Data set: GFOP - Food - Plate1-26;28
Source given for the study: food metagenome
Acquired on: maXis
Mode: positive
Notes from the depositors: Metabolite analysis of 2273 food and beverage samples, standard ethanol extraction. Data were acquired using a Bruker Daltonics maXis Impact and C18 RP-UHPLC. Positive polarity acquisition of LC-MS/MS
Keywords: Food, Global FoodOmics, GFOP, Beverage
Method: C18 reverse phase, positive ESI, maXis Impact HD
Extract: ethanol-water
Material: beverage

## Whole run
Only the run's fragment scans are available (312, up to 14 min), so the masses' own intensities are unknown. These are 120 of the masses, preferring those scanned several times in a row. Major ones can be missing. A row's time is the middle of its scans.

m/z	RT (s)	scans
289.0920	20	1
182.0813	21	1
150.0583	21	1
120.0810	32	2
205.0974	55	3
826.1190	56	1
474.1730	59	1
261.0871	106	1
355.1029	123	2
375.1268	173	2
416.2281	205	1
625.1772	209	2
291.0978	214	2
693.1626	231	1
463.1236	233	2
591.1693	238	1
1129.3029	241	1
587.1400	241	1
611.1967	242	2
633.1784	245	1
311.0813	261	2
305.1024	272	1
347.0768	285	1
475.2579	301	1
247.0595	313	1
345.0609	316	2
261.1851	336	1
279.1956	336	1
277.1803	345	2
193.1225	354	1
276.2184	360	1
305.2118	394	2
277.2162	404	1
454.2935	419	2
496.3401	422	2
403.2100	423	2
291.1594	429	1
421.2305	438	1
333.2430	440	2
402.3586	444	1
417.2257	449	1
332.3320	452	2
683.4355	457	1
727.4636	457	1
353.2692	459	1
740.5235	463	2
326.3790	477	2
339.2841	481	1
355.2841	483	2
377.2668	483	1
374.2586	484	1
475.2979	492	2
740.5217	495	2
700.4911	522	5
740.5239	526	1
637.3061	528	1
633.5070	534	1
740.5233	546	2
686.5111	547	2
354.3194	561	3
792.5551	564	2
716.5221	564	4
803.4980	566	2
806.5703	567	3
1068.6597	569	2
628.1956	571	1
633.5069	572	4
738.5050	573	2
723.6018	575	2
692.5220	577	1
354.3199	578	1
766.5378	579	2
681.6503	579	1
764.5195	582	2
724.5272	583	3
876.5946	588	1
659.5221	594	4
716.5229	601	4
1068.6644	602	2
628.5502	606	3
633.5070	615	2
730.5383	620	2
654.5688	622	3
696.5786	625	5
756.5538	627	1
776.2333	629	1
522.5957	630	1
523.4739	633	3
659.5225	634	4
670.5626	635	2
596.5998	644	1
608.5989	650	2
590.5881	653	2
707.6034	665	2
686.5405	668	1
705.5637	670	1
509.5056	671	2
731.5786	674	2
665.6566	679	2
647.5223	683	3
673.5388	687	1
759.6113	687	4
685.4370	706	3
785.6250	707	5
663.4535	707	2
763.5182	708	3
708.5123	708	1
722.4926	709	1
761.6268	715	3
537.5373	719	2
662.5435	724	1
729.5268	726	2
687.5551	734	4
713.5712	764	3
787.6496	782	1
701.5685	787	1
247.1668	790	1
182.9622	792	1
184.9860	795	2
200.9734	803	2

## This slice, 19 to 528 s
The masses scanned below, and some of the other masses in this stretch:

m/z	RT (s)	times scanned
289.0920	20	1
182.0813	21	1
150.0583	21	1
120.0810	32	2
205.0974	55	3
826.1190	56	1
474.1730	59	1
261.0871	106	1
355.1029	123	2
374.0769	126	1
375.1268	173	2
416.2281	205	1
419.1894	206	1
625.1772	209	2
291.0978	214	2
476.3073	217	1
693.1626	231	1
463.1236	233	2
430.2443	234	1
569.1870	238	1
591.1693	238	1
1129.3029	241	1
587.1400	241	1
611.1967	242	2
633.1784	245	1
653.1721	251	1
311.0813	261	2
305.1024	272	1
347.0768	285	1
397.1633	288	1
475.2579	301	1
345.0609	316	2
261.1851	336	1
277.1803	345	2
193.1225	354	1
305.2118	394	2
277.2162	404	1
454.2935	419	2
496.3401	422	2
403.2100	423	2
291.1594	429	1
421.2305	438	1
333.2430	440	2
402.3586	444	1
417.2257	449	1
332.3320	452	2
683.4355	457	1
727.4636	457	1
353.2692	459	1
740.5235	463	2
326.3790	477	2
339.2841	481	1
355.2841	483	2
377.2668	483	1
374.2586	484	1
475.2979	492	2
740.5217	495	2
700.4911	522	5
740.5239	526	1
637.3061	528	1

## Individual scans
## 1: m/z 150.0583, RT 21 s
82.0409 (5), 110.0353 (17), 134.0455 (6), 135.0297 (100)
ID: Ion formula C5H12NO2S+; adduct and structure open. A better scan would help confirm this. Some main peaks are unassigned, so the spectrum may be mixed.

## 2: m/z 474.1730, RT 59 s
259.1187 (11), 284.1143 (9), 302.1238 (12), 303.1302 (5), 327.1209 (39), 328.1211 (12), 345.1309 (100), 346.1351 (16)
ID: Likely Folinic acid, Nc1nc(=O)c2c([nH]1)NCC(CNc1ccc(C(=O)NC(CCC(=O)O)C(=O)O)cc1)N2C=O (C20H23N7O7, [M+H]+). (p = 0.75). Likely class: Carboxylic acids and derivatives.
Possible structures for C20H23N7O7 [M+H]+ (probability): 0.75 Folinic acid, Nc1nc(=O)c2c([nH]1)NCC(CNc1ccc(C(=O)NC(CCC(=O)O)C(=O)O)cc1)N2C=O; 0.05 CN1C(=O)c2nc(N)nc(=O)n2CC1CNc1ccc(C(=O)NC(CCC(=O)O)C(=O)O)cc1; 0.03 10-Formyltetrahydrofolate, Nc1nc2c(c(=O)[nH]1)NC(CN(C=O)c1ccc(C(=O)NC(CCC(=O)O)C(=O)O)cc1)CN2; 0.17 other
Peaks: 327.1209 C15H15N6O3+ loss of C5H9NO4; 328.1211 C19H14N5O+; 345.1309 C15H17N6O4+ loss of C5H7NO3

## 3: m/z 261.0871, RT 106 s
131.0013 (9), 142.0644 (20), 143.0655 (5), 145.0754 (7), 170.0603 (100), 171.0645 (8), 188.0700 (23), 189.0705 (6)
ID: [M+H]+ of C13H12N2O4; best candidate, uncertain: O=C(O)C1Cc2c([nH]c3ccccc23)C(C(=O)O)N1. (p = 0.59).
Possible structures for C13H12N2O4 [M+H]+ (probability): 0.59 O=C(O)C1Cc2c([nH]c3ccccc23)C(C(=O)O)N1; 0.41 other
Peaks: 142.0644 C10H8N+ loss of C3H5NO4; 145.0754 C9H9N2+ loss of C4H4O4; 170.0603 C11H8NO+ loss of C2H5NO3; 188.0700 C11H10NO2+ loss of C2H3NO2

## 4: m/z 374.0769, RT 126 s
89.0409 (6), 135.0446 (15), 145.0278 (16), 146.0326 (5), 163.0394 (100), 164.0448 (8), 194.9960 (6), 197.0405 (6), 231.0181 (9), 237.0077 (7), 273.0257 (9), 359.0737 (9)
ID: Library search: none. Formula: undetermined.

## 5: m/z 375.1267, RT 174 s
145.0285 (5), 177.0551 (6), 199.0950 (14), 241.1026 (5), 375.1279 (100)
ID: Tentative composition C14H24NaO10+. (p = 0.63).
Peaks: 145.0285 C9H5O2+; 177.0551 C10H9O3+; 199.0950 C8H16NaO4+ loss of C6H8O6; 375.1279 precursor

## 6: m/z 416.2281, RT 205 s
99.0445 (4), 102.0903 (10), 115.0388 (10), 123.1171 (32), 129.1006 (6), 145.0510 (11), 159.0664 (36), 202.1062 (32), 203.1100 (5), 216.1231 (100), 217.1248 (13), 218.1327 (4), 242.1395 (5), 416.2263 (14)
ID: C20H34NO8+; most likely C20H33NO8 as [M+H]+. No structure assigned. A better scan would help confirm this. (p = 0.76).
Possible structures for C20H33NO8 [M+H]+ (probability): 0.10 COC(=O)CCC(=O)OCCN1C(C)(C)CC(OC(=O)CCC(=O)O)CC1(C)C (in silico); 0.90 other
Peaks: 115.0388 C5H7O3+; 123.1171 C9H15+; 159.0664 C7H11O4+; 216.1231 C10H18NO4+; 242.1395 C12H20NO4+ loss of C8H14O4; 416.2263 precursor

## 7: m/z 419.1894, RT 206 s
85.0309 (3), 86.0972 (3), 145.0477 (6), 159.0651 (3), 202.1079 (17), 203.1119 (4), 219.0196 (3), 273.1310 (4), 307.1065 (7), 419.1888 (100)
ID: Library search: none. Formula: undetermined. Losses from the precursor: C6H10O4 to 273.1310. By mass alone: 86.0972 C5H12N+. Possible markers: 86.0972 (leucine or isoleucine immonium).

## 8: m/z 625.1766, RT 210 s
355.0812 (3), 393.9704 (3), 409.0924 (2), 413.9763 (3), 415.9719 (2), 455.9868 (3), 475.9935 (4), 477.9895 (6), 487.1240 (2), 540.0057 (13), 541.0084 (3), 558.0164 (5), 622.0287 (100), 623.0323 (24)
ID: Ion formula C28H33O16+; adduct and structure open. Some main peaks are unassigned, so the spectrum may be mixed.

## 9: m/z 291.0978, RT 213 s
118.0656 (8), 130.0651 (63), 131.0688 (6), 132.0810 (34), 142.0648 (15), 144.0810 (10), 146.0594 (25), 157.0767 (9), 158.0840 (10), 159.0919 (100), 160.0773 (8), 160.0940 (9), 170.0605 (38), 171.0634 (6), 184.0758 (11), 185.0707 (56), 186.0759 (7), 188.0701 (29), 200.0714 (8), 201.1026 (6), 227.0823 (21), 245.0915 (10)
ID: [M+H]+ of C14H14N2O5; best candidate, uncertain: Malonyltryptophan, O=C(O)CC(=O)NC(Cc1c[nH]c2ccccc12)C(=O)O. (p = 0.67). Likely class: Carboxylic acids and derivatives.
Possible structures for C14H14N2O5 [M+H]+ (probability): 0.67 Malonyltryptophan, O=C(O)CC(=O)NC(Cc1c[nH]c2ccccc12)C(=O)O; 0.33 other
Peaks: 118.0656 C8H8N+ loss of C6H7NO5; 130.0651 C9H8N+ loss of C5H7NO5; 132.0810 C9H10N+ loss of C5H5NO5; 142.0648 C10H8N+ loss of C4H7NO5; 144.0810 C10H10N+ loss of C4H5NO5; 146.0594 C9H8NO+ loss of C5H7NO4; 157.0767 C10H9N2+ loss of C4H6O5; 159.0919 C10H11N2+ loss of C4H4O5; 170.0605 C11H8NO+ loss of C3H7NO4; 184.0758 C12H10NO+ loss of C2H5NO4; 185.0707 C11H9N2O+ loss of C3H6O4; 188.0701 C11H10NO2+ loss of C3H5NO3; 200.0714 C12H10NO2+ loss of C2H5NO3; 201.1026 C12H13N2O+ loss of C2H2O4; 227.0823 C13H11N2O2+ loss of CH2O2 + H2O; 245.0915 C13H13N2O3+ loss of CH2O2

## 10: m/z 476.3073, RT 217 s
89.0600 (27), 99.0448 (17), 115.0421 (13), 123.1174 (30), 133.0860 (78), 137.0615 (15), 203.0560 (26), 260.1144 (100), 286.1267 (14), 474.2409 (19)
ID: Tentative composition C20H46NO11+. (p = 0.85).
Peaks: 89.0600 C4H9O2+; 99.0448 C5H7O2+; 123.1174 C9H15+; 133.0860 C6H13O3+; 203.0560 C8H11O6+

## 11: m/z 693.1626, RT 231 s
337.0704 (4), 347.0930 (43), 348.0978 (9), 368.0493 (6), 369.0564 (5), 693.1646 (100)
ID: C29H34NaO18+; most likely C29H34O18 as [M+Na]+. No structure assigned. (p = 0.97).
Possible structures for C29H34O18 [M+Na]+ (probability): 0.11 COc1cc(-c2oc3cc(O)c(OC)c(O)c3c(=O)c2OC2OC(COC3OC(CO)C(O)C(O)C3O)C(O)C(O)C2O)ccc1O; 0.07 COc1cc(-c2oc3cc(O)cc(O)c3c(=O)c2OC2OC(COC3OC(CO)C(O)C(O)C3O)C(O)C(O)C2O)cc(OC)c1O; 0.82 other
Peaks: 337.0704 C19H13O6+; 347.0930 C21H15O5+; 368.0493 C17H13NaO8+•; 693.1646 precursor

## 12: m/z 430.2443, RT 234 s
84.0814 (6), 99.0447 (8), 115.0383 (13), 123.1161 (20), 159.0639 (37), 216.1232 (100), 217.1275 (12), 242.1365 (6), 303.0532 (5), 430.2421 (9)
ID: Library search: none. Formula: undetermined. By mass alone: 99.0447 C5H7O2+, 84.0814 C5H10N+.

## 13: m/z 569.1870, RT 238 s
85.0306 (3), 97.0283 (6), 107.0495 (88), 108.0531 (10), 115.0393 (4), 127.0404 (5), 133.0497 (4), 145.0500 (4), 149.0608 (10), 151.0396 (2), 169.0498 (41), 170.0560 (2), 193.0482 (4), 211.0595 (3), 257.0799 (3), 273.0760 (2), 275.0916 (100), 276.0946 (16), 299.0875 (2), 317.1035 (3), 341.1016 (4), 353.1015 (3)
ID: C26H33O14+; most likely C26H32O14 as [M+H]+. No structure assigned. (p = 1.00). Likely class: Flavonoids.
Peaks: 97.0283 C5H5O2+; 107.0495 C7H7O+; 115.0393 C5H7O3+; 133.0497 C5H9O4+; 149.0608 C9H9O2+; 169.0498 C8H9O4+; 275.0916 C15H15O5+; 341.1016 C19H17O6+

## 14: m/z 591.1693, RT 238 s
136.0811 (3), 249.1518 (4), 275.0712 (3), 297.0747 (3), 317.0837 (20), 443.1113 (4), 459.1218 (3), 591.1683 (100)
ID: Appears at about the same time as scan 13, and together they fit one molecule, C26H32O14, as [M+H]+ there and [M+Na]+ here. So this ion is probably C26H32NaO14+.
Possible structures for C26H32O14 [M+Na]+ (probability): 0.07 O=C(CCc1ccc(O)cc1)c1c(O)cc(O)cc1OC1OC(COC2OCC(O)C(O)C2O)C(O)C(O)C1O; 0.04 Phloretin xylosyl-galactoside, O=C(CCc1ccc(O)cc1)c1c(O)cc(O)cc1OC1OC(CO)C(O)C(O)C1OC1OC(CO)C(O)C1O; 0.89 other
Peaks: 275.0712 C18H11O3+; 297.0747 C15H14NaO5+; 317.0837 C11H18NaO9+; 591.1683 precursor

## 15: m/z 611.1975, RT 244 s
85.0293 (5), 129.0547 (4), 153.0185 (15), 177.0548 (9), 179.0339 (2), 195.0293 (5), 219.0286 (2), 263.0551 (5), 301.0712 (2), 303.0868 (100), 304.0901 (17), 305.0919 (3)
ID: [M+H]+ of C28H34O15; a weak lead is Hesperidin, COc1ccc(C2CC(=O)c3c(O)cc(OC4OC(COC5OC(C)C(O)C(O)C5O)C(O)C(O)C4O)cc3O2)cc1O or something close to it. (p = 0.52). Likely class: Flavonoids.
Peaks: 85.0293 C4H5O2+; 129.0547 C6H9O3+; 153.0185 C7H5O4+; 177.0548 C10H9O3+; 195.0293 C9H7O5+; 263.0551 C13H11O6+; 303.0868 C16H15O6+

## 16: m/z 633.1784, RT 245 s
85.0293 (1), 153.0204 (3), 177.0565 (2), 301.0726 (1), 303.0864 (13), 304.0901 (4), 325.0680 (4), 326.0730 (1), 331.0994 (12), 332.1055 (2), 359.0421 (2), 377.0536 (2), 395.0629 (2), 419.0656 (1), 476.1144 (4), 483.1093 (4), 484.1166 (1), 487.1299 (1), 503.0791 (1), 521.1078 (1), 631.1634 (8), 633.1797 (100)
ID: Elutes with scan 15, and together they fit one molecule, C28H34O15, as [M+H]+ there and [M+Na]+ here. Likely Hesperidin, COc1ccc(C2CC(=O)c3c(O)cc(OC4OC(COC5OC(C)C(O)C(O)C5O)C(O)C(O)C4O)cc3O2)cc1O or a close isomer (C28H34O15, [M+Na]+). (p = 0.78). Likely class: Flavonoids.
Possible structures for C28H34O15 [M+Na]+ (probability): 0.06 Hesperidin, COc1ccc(C2CC(=O)c3c(O)cc(OC4OC(COC5OC(C)C(O)C(O)C5O)C(O)C(O)C4O)cc3O2)cc1O; 0.04 COc1cc(C2CC(=O)c3c(O)cc(OC4OC(CO)C(O)C(O)C4OC4OC(C)C(O)C(O)C4O)cc3O2)ccc1O; 0.04 Neohesperidin, COc1ccc(C2CC(=O)c3c(O)cc(OC4OC(CO)C(O)C(O)C4OC4OC(C)C(O)C(O)C4O)cc3O2)cc1O; 0.86 other
Peaks: 85.0293 C4H5O2+; 303.0864 C16H15O6+; 325.0680 C16H14NaO6+; 331.0994 C12H20NaO9+; 395.0629 C17H15O11+; 476.1144 C17H25NaO14+•; 503.0791 C21H20NaO13+ loss of C7H14O2; 633.1797 precursor

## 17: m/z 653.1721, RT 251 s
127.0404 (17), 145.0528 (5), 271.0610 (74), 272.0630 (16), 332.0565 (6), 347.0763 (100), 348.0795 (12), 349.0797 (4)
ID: [M+H]+ of C29H32O17; a weak lead is COc1cc(-c2oc3c(OC)c(O)cc(O)c3c(=O)c2OC2OC(COC(=O)CC(C)(O)CC(=O)O)C(O)C(O)C2O)ccc1O or something close to it. (p = 0.52).
Peaks: 271.0610 C15H11O5+; 347.0763 C17H15O8+

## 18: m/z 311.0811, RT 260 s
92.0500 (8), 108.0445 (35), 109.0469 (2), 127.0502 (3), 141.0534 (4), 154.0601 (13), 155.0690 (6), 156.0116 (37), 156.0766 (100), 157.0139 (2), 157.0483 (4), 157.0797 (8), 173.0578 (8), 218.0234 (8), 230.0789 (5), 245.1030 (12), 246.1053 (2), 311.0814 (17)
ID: Likely Sulfadimethoxine, COc1cc(NS(=O)(=O)c2ccc(N)cc2)nc(OC)n1 (C12H14N4O4S, [M+H]+). (p = 0.79). Likely class: Benzene and substituted derivatives.
Possible structures for C12H14N4O4S [M+H]+ (probability): 0.79 Sulfadimethoxine, COc1cc(NS(=O)(=O)c2ccc(N)cc2)nc(OC)n1; 0.09 sulphamoprine, COc1cc(OC)nc(NS(=O)(=O)c2ccc(N)cc2)n1; 0.05 Sulfadoxine, COc1ncnc(NS(=O)(=O)c2ccc(N)cc2)c1OC; 0.07 other
Peaks: 92.0500 C6H6N+; 108.0445 C6H6NO+; 156.0116 C6H6NO2S+ loss of C6H9N3O2; 156.0766 C6H10N3O2+ loss of C6H5NO2S; 218.0234 C6H8N3O4S+ loss of C6H7N; 245.1030 C12H13N4O2+ loss of H2O2S; 311.0814 precursor

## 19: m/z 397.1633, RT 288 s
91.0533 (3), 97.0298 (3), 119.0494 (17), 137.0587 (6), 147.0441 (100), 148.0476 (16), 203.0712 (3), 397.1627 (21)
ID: Likely Hexahydrocurcumin, COc1cc(CCC(=O)CC(O)CCc2ccc(O)c(OC)c2)ccc1O (C21H26O6, [M+Na]+). A better scan would help confirm this. (p = 0.82).
Possible structures for C21H26O6 [M+Na]+ (probability): 0.82 Hexahydrocurcumin, COc1cc(CCC(=O)CC(O)CCc2ccc(O)c(OC)c2)ccc1O; 0.18 other
Peaks: 119.0494 C8H7O+; 147.0441 C9H7O2+; 397.1627 precursor

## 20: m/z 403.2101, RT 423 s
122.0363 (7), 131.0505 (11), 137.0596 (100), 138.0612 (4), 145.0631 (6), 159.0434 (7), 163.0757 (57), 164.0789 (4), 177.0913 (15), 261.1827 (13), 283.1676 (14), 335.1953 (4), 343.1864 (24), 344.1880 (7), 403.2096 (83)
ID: Likely Diacetoxy-6-gingerdiol, CCCCCC(CC(CCc1ccc(O)c(OC)c1)OC(C)=O)OC(C)=O or a close isomer (C21H32O6, [M+Na]+). (p = 0.77).
Peaks: 137.0596 C8H9O2+; 145.0631 C8H10NaO+; 159.0434 C10H7O2+; 163.0757 C10H11O2+; 177.0913 C11H13O2+; 261.1827 C15H26NaO2+ loss of C6H6O4; 283.1676 C17H24NaO2+ loss of C4H8O4; 403.2096 precursor

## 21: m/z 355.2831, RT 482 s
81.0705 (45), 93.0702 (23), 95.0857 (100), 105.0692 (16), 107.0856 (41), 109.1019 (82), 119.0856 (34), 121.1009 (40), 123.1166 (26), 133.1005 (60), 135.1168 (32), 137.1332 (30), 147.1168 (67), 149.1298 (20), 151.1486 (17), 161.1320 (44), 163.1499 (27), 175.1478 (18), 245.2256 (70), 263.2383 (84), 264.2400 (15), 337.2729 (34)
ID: C21H39O4+; most likely C21H38O4 as [M+H]+. No structure assigned. (p = 0.95).
Peaks: 81.0705 C6H9+; 93.0702 C7H9+; 95.0857 C7H11+; 105.0692 C8H9+; 107.0856 C8H11+; 109.1019 C8H13+; 119.0856 C9H11+; 121.1009 C9H13+; 123.1166 C9H15+; 133.1005 C10H13+; 135.1168 C10H15+; 137.1332 C10H17+; 147.1168 C11H15+; 151.1486 C11H19+; 161.1320 C12H17+; 175.1478 C13H19+; 263.2383 C18H31O+ loss of C3H8O3; 337.2729 C21H37O3+ loss of H2O

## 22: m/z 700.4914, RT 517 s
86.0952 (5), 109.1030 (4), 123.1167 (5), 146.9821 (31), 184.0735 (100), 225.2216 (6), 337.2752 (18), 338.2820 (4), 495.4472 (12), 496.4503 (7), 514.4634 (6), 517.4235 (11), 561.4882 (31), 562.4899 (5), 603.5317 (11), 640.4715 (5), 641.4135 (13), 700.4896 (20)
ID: Tentatively the lipid PC 30:3 (C38H70NO8P, [M+H]+). (p = 0.59).
Peaks: 123.1167 C9H15+; 184.0735 C5H15NO4P+; 225.2216 C15H29O+; 337.2752 C21H37O3+; 338.2820 C17H41NO3P+; 496.4503 C34H58NO+; 514.4634 C34H60NO2+ loss of C4H11O6P; 561.4882 C36H65O4+ loss of C2H6NO4P; 640.4715 C36H67NO6P+ loss of C2H4O2; 700.4896 precursor

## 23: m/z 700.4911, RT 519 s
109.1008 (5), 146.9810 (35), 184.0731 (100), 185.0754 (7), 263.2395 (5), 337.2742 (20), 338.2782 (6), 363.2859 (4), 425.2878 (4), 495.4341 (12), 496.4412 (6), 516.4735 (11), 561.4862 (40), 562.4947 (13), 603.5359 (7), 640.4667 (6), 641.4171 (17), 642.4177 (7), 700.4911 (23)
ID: Tentatively the lipid PC 30:3 (C38H70NO8P, [M+H]+). (p = 0.60).
Peaks: 109.1008 C8H13+; 184.0731 C5H15NO4P+; 337.2742 C21H37O3+; 561.4862 C36H65O4+ loss of C2H6NO4P; 641.4171 C35H62O8P+ loss of C3H9N; 700.4911 precursor

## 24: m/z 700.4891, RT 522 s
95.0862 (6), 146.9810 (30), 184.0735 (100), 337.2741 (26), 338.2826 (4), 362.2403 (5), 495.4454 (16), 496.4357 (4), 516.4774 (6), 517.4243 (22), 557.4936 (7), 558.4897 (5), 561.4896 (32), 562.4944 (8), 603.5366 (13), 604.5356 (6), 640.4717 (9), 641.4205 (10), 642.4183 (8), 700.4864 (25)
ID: Tentatively the lipid PC 30:3 (C38H70NO8P, [M+H]+). (p = 0.59).
Peaks: 95.0862 C7H11+; 184.0735 C5H15NO4P+; 337.2741 C21H37O3+; 338.2826 C17H41NO3P+; 495.4454 C34H57NO+•; 496.4357 C30H58NO4+; 516.4774 C34H62NO2+ loss of C4H9O6P; 517.4243 C33H57O4+ loss of C5H14NO4P; 557.4936 C37H65O3+ loss of CH6NO5P; 558.4897 C36H64NO3+ loss of C2H7O5P; 561.4896 C36H65O4+ loss of C2H6NO4P; 640.4717 C36H67NO6P+ loss of C2H4O2; 641.4205 C35H62O8P+ loss of C3H9N; 700.4864 precursor

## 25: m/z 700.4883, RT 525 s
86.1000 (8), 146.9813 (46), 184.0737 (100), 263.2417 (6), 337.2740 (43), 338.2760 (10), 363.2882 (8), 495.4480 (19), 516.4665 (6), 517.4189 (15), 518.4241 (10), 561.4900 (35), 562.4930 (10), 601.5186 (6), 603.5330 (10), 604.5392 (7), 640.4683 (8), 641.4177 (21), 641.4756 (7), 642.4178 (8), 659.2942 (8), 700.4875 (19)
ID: Tentatively the lipid PC 30:3 (C38H70NO8P, [M+H]+). (p = 0.59).
Peaks: 184.0737 C5H15NO4P+; 337.2740 C21H37O3+; 561.4900 C36H65O4+ loss of C2H6NO4P; 640.4683 C36H67NO6P+ loss of C2H4O2; 641.4177 C35H62O8P+ loss of C3H9N; 700.4875 precursor

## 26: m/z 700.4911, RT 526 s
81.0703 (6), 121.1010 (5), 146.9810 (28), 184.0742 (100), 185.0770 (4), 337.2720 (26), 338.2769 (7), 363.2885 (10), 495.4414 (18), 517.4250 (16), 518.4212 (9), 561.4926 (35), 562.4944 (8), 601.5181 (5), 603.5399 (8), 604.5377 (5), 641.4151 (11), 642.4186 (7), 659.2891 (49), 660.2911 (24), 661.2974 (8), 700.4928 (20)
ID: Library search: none. Formula: undetermined. By mass alone: 121.1010 C9H13+, 81.0703 C6H9+.

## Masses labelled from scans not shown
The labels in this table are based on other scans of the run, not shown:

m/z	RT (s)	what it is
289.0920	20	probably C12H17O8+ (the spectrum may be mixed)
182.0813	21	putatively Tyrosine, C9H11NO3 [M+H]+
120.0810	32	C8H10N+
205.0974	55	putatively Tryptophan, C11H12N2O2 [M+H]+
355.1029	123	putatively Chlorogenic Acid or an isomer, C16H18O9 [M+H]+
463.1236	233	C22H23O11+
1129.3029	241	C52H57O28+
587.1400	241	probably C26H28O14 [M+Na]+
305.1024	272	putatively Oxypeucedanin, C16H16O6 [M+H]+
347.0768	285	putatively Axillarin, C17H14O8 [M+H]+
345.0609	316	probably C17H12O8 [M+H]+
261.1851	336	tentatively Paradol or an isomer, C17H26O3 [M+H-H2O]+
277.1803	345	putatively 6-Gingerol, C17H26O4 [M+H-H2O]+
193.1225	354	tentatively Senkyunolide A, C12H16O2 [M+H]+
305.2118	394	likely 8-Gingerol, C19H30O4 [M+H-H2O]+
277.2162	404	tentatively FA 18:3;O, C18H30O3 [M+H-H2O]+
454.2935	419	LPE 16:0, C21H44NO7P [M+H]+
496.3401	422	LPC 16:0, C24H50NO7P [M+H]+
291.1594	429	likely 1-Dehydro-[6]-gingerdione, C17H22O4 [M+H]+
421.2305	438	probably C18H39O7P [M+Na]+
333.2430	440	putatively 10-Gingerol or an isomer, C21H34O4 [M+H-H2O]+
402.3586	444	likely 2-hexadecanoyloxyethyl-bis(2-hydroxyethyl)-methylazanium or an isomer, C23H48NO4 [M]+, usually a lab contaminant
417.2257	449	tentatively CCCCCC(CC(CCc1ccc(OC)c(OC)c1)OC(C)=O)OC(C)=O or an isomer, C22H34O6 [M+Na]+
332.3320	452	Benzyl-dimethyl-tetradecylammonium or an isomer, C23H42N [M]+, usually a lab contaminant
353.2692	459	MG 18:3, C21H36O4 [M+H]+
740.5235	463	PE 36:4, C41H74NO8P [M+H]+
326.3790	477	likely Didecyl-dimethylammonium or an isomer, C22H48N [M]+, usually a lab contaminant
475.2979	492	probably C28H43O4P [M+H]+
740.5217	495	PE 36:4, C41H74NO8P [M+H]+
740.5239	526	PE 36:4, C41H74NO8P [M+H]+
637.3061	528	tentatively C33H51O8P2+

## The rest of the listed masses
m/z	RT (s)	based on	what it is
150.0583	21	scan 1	probably C5H12NO2S+ (the spectrum may be mixed)
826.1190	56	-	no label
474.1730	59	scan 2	likely Folinic acid, C20H23N7O7 [M+H]+
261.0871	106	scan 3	tentatively O=C(O)C1Cc2c([nH]c3ccccc23)C(C(=O)O)N1, C13H12N2O4 [M+H]+
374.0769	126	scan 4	no label
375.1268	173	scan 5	tentatively C14H24NaO10+
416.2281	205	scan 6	probably C20H33NO8 [M+H]+
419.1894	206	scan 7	no label
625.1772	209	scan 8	probably C28H33O16+ (the spectrum may be mixed)
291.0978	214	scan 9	tentatively Malonyltryptophan, C14H14N2O5 [M+H]+
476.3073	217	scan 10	tentatively C20H46NO11+
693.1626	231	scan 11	probably C29H34O18 [M+Na]+
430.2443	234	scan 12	no label
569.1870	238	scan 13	probably C26H32O14 [M+H]+
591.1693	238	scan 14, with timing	probably [M+Na]+ of the molecule that gives 569.1870 (C26H32O14)
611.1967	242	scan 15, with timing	probably [M+H]+ of the molecule that gives 633.1784 (likely Hesperidin or an isomer)
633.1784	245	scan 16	likely Hesperidin or an isomer, C28H34O15 [M+Na]+
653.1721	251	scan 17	tentatively COc1cc(-c2oc3c(OC)c(O)cc(O)c3c(=O)c2OC2OC(COC(=O)CC(C)(O)CC(=O)O)C(O)C(O)C2O)ccc1O or an isomer, C29H32O17 [M+H]+
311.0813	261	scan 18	likely Sulfadimethoxine, C12H14N4O4S [M+H]+, often an added standard
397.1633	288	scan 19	likely Hexahydrocurcumin, C21H26O6 [M+Na]+
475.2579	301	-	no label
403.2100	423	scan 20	likely Diacetoxy-6-gingerdiol or an isomer, C21H32O6 [M+Na]+
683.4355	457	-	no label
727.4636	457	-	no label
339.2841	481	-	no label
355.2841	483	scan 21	probably C21H38O4 [M+H]+
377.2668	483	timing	probably [M+Na]+ of the molecule that gives 355.2841 (C21H38O4)
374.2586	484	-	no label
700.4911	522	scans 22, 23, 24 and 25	tentatively PC 30:3, C38H70NO8P [M+H]+

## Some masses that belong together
- At 238 s, 2 masses probably come from one molecule, C26H32O14: 569.1870 [M+H]+ and 591.1693 [M+Na]+.
- At 245 s, 2 masses probably come from one molecule, likely Hesperidin or an isomer (C28H34O15): 633.1784 [M+Na]+ and 611.1967 [M+H]+.
- At 483 s, 2 masses probably come from one molecule, C21H38O4: 355.2841 [M+H]+ and 377.2668 [M+Na]+.